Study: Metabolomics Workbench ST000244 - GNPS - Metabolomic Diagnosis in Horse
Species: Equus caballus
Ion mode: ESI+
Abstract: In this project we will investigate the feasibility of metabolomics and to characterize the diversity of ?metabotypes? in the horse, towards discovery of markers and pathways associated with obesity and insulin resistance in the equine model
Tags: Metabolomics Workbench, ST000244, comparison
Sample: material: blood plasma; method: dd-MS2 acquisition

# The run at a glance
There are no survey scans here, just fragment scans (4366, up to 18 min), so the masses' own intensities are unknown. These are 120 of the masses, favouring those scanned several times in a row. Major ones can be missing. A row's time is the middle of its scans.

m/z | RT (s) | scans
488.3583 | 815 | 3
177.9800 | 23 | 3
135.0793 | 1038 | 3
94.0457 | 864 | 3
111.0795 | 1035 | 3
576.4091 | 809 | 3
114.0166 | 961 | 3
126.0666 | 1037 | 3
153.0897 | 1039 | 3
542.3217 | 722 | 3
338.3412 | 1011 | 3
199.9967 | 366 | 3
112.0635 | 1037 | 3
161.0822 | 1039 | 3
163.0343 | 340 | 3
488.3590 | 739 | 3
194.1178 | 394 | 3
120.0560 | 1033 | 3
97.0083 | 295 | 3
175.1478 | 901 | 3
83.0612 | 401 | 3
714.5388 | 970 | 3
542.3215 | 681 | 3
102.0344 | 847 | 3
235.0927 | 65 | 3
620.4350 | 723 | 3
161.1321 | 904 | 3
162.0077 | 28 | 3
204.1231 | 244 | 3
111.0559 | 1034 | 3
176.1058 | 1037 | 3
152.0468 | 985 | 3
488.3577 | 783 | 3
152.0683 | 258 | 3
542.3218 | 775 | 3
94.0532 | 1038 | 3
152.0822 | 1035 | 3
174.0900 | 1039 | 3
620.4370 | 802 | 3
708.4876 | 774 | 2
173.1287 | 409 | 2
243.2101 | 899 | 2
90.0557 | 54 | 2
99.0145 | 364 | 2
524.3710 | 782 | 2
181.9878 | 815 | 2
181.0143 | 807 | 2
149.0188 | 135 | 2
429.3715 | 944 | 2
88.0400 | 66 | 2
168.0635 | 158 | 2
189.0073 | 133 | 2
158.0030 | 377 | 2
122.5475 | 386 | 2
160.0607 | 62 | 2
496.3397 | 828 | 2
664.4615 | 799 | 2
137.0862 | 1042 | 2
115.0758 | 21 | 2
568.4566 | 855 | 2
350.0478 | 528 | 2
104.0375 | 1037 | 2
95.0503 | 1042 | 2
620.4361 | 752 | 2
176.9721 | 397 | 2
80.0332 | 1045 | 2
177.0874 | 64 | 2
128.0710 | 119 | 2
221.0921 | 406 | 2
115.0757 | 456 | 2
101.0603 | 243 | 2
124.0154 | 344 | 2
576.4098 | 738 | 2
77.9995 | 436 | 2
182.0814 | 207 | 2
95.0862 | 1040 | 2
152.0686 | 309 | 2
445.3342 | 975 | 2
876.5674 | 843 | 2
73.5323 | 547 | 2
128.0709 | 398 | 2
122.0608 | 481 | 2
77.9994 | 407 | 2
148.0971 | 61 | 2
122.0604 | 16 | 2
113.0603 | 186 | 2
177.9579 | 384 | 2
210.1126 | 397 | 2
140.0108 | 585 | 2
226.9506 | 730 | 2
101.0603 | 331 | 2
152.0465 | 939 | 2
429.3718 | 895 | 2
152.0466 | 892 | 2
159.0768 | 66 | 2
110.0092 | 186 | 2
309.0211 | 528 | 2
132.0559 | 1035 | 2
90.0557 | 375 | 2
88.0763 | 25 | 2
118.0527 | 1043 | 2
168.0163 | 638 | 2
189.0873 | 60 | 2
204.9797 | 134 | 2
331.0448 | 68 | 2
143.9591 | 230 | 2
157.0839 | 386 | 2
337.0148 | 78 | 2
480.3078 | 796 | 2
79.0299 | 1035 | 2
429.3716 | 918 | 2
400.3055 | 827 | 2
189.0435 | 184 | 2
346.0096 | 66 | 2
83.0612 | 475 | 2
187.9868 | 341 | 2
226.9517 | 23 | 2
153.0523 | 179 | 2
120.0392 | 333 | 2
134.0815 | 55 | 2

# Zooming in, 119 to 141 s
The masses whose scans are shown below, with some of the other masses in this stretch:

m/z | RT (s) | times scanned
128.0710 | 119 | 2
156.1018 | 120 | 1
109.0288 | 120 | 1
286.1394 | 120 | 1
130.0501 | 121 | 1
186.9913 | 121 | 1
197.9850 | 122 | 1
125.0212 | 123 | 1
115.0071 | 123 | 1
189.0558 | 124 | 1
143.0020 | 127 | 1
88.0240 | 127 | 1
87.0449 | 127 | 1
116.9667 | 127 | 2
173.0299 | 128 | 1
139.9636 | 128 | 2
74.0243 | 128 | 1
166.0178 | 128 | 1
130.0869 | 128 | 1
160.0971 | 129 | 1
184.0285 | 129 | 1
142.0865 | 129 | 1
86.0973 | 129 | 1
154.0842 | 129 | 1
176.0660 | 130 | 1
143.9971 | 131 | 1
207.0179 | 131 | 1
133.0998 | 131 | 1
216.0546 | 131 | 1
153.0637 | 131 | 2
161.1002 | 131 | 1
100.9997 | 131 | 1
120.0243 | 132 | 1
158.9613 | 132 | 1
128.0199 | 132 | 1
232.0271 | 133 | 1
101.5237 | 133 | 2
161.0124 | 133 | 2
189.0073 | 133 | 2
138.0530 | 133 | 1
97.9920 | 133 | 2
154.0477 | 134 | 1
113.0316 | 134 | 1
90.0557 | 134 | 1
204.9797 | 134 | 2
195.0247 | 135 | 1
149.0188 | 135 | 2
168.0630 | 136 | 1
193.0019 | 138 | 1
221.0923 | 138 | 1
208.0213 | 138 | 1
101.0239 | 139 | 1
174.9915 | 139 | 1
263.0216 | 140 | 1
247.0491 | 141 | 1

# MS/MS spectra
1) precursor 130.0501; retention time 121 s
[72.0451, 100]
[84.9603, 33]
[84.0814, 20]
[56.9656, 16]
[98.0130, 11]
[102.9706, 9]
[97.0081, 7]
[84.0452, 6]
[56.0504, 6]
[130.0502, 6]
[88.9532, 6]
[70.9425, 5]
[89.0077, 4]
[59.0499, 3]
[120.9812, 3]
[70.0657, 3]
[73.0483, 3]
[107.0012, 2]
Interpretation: The ion is C5H8NO3+.
Peak assignments:
  130.0502 C5H8NO3+ precursor
  84.0452 C4H6NO+ loss of CH2O2
  72.0451 C3H6NO+ loss of C2H2O2
  56.0504 C3H6N+ loss of C2H2O3

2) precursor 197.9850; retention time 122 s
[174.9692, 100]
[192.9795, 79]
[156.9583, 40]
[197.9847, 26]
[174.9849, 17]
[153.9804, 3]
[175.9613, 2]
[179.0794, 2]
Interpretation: Reads as inorganic or metal-containing ion.

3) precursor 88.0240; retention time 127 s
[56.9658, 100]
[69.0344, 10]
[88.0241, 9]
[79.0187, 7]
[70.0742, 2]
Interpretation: Not annotated.

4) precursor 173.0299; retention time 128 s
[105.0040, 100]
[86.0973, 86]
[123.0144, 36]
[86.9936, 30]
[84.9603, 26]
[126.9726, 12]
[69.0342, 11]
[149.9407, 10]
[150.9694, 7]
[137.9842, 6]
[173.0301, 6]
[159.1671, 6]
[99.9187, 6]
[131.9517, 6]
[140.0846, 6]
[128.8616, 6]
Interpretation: Not annotated.

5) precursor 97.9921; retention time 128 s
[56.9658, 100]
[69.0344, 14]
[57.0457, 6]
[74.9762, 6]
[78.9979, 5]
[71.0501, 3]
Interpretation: Unknown.

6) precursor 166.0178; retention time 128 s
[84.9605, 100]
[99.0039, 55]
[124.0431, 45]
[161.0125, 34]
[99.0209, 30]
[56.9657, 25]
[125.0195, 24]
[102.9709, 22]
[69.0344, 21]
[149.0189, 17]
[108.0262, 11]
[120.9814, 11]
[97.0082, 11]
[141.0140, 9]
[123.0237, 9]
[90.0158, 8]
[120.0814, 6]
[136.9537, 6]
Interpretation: Fragments with one fitting formula: 69.0344 C4H5O+.

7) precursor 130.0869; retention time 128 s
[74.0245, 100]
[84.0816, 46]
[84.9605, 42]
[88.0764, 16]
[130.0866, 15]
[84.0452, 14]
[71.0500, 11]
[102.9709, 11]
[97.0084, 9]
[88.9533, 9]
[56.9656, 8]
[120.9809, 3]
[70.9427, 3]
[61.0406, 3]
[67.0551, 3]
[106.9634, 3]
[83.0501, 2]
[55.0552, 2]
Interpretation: Likely formula C6H11NO2 ([M+H]+, ion C6H12NO2+). Likely class: Carboxylic acids and derivatives.
Peak assignments:
  130.0866 C6H12NO2+ precursor
  88.0764 C4H10NO+ loss of C2H2O
  84.0816 C5H10N+ loss of CH2O2
  84.0452 C4H6NO+ loss of C2H6O
  74.0245 C2H4NO2+ loss of C4H8
  71.0500 C4H7O+ loss of C2H5NO

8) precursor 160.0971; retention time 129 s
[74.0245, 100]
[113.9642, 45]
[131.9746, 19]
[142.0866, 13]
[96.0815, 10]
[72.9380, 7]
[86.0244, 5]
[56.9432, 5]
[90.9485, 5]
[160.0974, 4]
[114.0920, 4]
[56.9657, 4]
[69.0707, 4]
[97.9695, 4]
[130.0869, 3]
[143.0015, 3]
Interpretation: Likely formula C7H13NO3 ([M+H]+, ion C7H14NO3+).
Peak assignments:
  160.0974 C7H14NO3+ precursor
  142.0866 C7H12NO2+ loss of H2O
  114.0920 C6H12NO+ loss of CH2O2
  96.0815 C6H10N+ loss of CH2O2 + H2O
  86.0244 C3H4NO2+ loss of C4H10O
  74.0245 C2H4NO2+ loss of C5H10O

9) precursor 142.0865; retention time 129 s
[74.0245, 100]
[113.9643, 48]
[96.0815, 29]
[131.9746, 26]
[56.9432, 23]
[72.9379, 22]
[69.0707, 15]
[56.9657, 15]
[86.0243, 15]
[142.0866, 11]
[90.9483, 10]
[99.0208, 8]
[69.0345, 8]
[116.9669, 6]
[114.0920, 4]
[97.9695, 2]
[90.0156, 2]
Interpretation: Comes out with scan 8, and together they fit one molecule, C7H13NO3, as [M+H]+ there and [M+H-H2O]+ here. The ion is then C7H12NO2+.
Structure candidates for C7H11NO2 [M+H]+, most likely first:
  4-methyl-1,2,3,6-tetrahydropyridine-2-carboxylic acid, CC1=CCNC(C(=O)O)C1 (25%)
  Hypoglycin A, C=C1CC1CC(N)C(=O)O (11%)
  not listed (64%)
Peak assignments:
  142.0866 C7H12NO2+ precursor
  96.0815 C6H10N+ loss of CH2O2
  86.0243 C3H4NO2+ loss of C4H8
  74.0245 C2H4NO2+ loss of C5H8
  69.0707 C5H9+ loss of C2H3NO2
  69.0345 C4H5O+ loss of C3H7NO

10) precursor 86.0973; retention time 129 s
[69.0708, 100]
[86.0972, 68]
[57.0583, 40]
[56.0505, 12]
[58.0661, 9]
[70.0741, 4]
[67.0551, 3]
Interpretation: Mass differences fit NH3 to 69.0708. Fragments with one fitting formula: 69.0708 C5H9+, 58.0661 C3H8N+, 56.0505 C3H6N+.

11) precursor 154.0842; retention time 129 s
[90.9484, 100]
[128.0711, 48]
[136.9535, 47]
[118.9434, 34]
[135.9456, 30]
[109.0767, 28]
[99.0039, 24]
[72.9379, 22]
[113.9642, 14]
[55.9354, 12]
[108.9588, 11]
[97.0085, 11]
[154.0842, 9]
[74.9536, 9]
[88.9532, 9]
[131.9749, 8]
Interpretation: Ion formula probably C6H13NNaO2+. Some main peaks are unassigned, so the spectrum may be mixed.

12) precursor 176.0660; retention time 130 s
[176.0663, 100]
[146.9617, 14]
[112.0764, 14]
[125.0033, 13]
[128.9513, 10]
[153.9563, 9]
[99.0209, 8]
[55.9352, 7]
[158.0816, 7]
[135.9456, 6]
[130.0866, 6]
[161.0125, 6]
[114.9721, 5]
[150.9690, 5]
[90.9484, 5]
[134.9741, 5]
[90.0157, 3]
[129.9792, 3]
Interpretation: No confident match or formula.

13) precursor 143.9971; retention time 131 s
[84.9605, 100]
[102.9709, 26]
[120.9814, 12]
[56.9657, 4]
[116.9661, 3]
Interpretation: Reads as inorganic or metal-containing ion.

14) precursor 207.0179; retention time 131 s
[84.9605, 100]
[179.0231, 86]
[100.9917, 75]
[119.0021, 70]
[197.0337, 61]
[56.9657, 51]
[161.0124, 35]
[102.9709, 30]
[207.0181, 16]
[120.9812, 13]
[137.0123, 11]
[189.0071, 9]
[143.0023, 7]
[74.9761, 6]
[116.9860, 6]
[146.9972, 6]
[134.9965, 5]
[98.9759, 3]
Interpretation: Probably not a sample metabolite as such: calcium adduct ion, CaC5H11O6+.

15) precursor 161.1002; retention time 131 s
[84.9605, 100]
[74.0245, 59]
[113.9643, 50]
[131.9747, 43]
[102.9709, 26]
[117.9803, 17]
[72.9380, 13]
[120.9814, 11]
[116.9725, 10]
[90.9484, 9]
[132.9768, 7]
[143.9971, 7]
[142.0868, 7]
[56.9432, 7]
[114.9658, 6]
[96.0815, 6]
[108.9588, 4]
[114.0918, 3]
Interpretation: Ion formula probably C7H14NO3+. The selected precursor is its M+1 isotope peak.

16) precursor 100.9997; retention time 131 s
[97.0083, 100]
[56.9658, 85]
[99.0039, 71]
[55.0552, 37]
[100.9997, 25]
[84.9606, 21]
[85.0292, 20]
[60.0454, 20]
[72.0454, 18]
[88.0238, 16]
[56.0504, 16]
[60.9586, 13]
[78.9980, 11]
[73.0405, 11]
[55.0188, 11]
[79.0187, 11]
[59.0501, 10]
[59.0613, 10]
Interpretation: Unknown.

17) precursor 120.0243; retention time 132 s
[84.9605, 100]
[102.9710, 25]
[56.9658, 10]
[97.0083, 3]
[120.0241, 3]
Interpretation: Reads as inorganic or metal-containing ion.

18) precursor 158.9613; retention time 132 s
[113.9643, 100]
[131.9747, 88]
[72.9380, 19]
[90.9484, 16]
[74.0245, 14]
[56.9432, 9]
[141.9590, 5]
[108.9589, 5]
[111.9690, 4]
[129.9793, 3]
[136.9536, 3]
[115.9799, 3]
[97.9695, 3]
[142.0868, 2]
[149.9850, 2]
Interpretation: Reads as salt cluster ion.

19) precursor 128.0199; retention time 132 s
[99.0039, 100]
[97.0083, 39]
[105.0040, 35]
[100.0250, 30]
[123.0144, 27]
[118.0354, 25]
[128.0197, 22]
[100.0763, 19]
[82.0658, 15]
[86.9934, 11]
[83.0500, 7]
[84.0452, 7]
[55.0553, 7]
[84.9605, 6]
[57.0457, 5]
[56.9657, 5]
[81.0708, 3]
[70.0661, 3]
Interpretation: Probably not a sample metabolite as such: magnesium adduct ion, MgC3H6NO3+.

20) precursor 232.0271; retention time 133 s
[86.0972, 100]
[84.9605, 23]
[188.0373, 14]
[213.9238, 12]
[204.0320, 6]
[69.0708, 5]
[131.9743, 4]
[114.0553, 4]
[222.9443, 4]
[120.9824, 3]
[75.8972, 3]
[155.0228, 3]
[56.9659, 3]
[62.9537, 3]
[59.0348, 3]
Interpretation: Mass differences fit CO2 to 188.0373.

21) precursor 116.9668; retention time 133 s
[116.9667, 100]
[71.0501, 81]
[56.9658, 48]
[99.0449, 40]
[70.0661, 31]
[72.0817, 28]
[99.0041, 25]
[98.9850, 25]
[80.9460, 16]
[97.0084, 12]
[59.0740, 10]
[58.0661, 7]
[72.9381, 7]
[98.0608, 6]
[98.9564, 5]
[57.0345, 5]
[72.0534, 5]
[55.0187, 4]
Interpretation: Mass differences fit 2 H2O to 80.9460.

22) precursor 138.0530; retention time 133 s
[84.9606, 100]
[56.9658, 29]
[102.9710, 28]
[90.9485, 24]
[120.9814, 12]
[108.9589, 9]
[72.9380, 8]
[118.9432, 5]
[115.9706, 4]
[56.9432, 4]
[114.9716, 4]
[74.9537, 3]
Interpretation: Ion formula probably C5H9NNaO2+. Another ion of the same compound would help confirm this. Some main peaks are unassigned, so the spectrum may be mixed.

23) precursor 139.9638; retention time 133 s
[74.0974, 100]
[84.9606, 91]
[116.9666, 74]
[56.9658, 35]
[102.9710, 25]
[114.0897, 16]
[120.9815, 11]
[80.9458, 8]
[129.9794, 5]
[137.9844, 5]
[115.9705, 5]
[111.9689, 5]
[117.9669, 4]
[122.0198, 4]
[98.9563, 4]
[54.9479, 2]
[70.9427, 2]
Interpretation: Reads as inorganic or metal-containing ion.

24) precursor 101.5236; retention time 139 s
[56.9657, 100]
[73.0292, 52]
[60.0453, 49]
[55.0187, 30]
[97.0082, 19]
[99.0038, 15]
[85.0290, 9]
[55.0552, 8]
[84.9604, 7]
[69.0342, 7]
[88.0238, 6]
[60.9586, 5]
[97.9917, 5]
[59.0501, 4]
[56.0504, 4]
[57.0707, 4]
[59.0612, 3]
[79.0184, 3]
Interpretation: No annotation.

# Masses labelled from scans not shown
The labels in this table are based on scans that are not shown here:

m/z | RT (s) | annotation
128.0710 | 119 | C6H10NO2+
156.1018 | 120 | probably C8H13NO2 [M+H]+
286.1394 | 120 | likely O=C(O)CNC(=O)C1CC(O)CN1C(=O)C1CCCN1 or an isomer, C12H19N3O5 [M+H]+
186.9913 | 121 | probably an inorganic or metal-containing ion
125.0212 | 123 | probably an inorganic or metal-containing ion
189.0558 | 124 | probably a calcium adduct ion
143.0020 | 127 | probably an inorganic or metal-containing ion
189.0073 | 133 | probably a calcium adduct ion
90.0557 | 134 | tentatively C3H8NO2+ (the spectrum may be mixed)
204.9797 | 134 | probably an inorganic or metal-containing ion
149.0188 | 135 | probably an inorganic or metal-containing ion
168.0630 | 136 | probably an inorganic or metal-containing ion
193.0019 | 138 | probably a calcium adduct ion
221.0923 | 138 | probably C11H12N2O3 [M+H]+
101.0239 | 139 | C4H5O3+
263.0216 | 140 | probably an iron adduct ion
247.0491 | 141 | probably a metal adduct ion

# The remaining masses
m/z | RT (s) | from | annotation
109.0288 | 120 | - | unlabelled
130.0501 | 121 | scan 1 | C5H8NO3+
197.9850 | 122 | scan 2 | probably an inorganic or metal-containing ion
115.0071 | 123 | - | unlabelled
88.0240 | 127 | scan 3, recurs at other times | unlabelled (perhaps background, or a peak's tail)
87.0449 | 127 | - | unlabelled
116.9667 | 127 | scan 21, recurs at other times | unlabelled (perhaps background, or a peak's tail)
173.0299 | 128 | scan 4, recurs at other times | unlabelled (perhaps background, or a peak's tail)
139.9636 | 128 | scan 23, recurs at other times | probably an inorganic or metal-containing ion (perhaps background, or a peak's tail)
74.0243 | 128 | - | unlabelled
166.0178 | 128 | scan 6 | unlabelled
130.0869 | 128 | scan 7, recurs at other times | probably C6H11NO2 [M+H]+ (perhaps background, or a peak's tail)
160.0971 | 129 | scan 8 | probably C7H13NO3 [M+H]+
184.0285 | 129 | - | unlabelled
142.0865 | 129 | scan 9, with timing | probably [M+H-H2O]+ of the molecule that gives 160.0971 (C7H13NO3)
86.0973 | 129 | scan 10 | unlabelled
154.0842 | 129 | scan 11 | tentatively C6H13NNaO2+ (the spectrum may be mixed)
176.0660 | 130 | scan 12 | unlabelled
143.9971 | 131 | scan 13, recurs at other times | probably an inorganic or metal-containing ion (perhaps background, or a peak's tail)
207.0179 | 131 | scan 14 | probably a calcium adduct ion
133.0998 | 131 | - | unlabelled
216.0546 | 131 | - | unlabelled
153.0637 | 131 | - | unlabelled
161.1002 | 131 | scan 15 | perhaps an isotope peak of C7H14NO3+
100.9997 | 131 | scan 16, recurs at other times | unlabelled (perhaps background, or a peak's tail)
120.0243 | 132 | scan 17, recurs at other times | probably an inorganic or metal-containing ion (perhaps background, or a peak's tail)
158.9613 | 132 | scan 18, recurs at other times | probably a salt cluster ion (perhaps background, or a peak's tail)
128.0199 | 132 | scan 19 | probably a magnesium adduct ion
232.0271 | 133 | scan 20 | unlabelled
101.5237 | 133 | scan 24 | unlabelled
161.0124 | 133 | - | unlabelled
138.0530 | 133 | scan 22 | tentatively C5H9NNaO2+ (the spectrum may be mixed)
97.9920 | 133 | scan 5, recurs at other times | unlabelled (perhaps background, or a peak's tail)
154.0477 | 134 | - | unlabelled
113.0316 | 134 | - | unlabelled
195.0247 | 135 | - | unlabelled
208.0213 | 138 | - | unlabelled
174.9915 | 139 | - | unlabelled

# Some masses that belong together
- At 129 s, 2 masses probably come from one molecule, C7H13NO3: 160.0971 [M+H]+ and 142.0865 [M+H-H2O]+.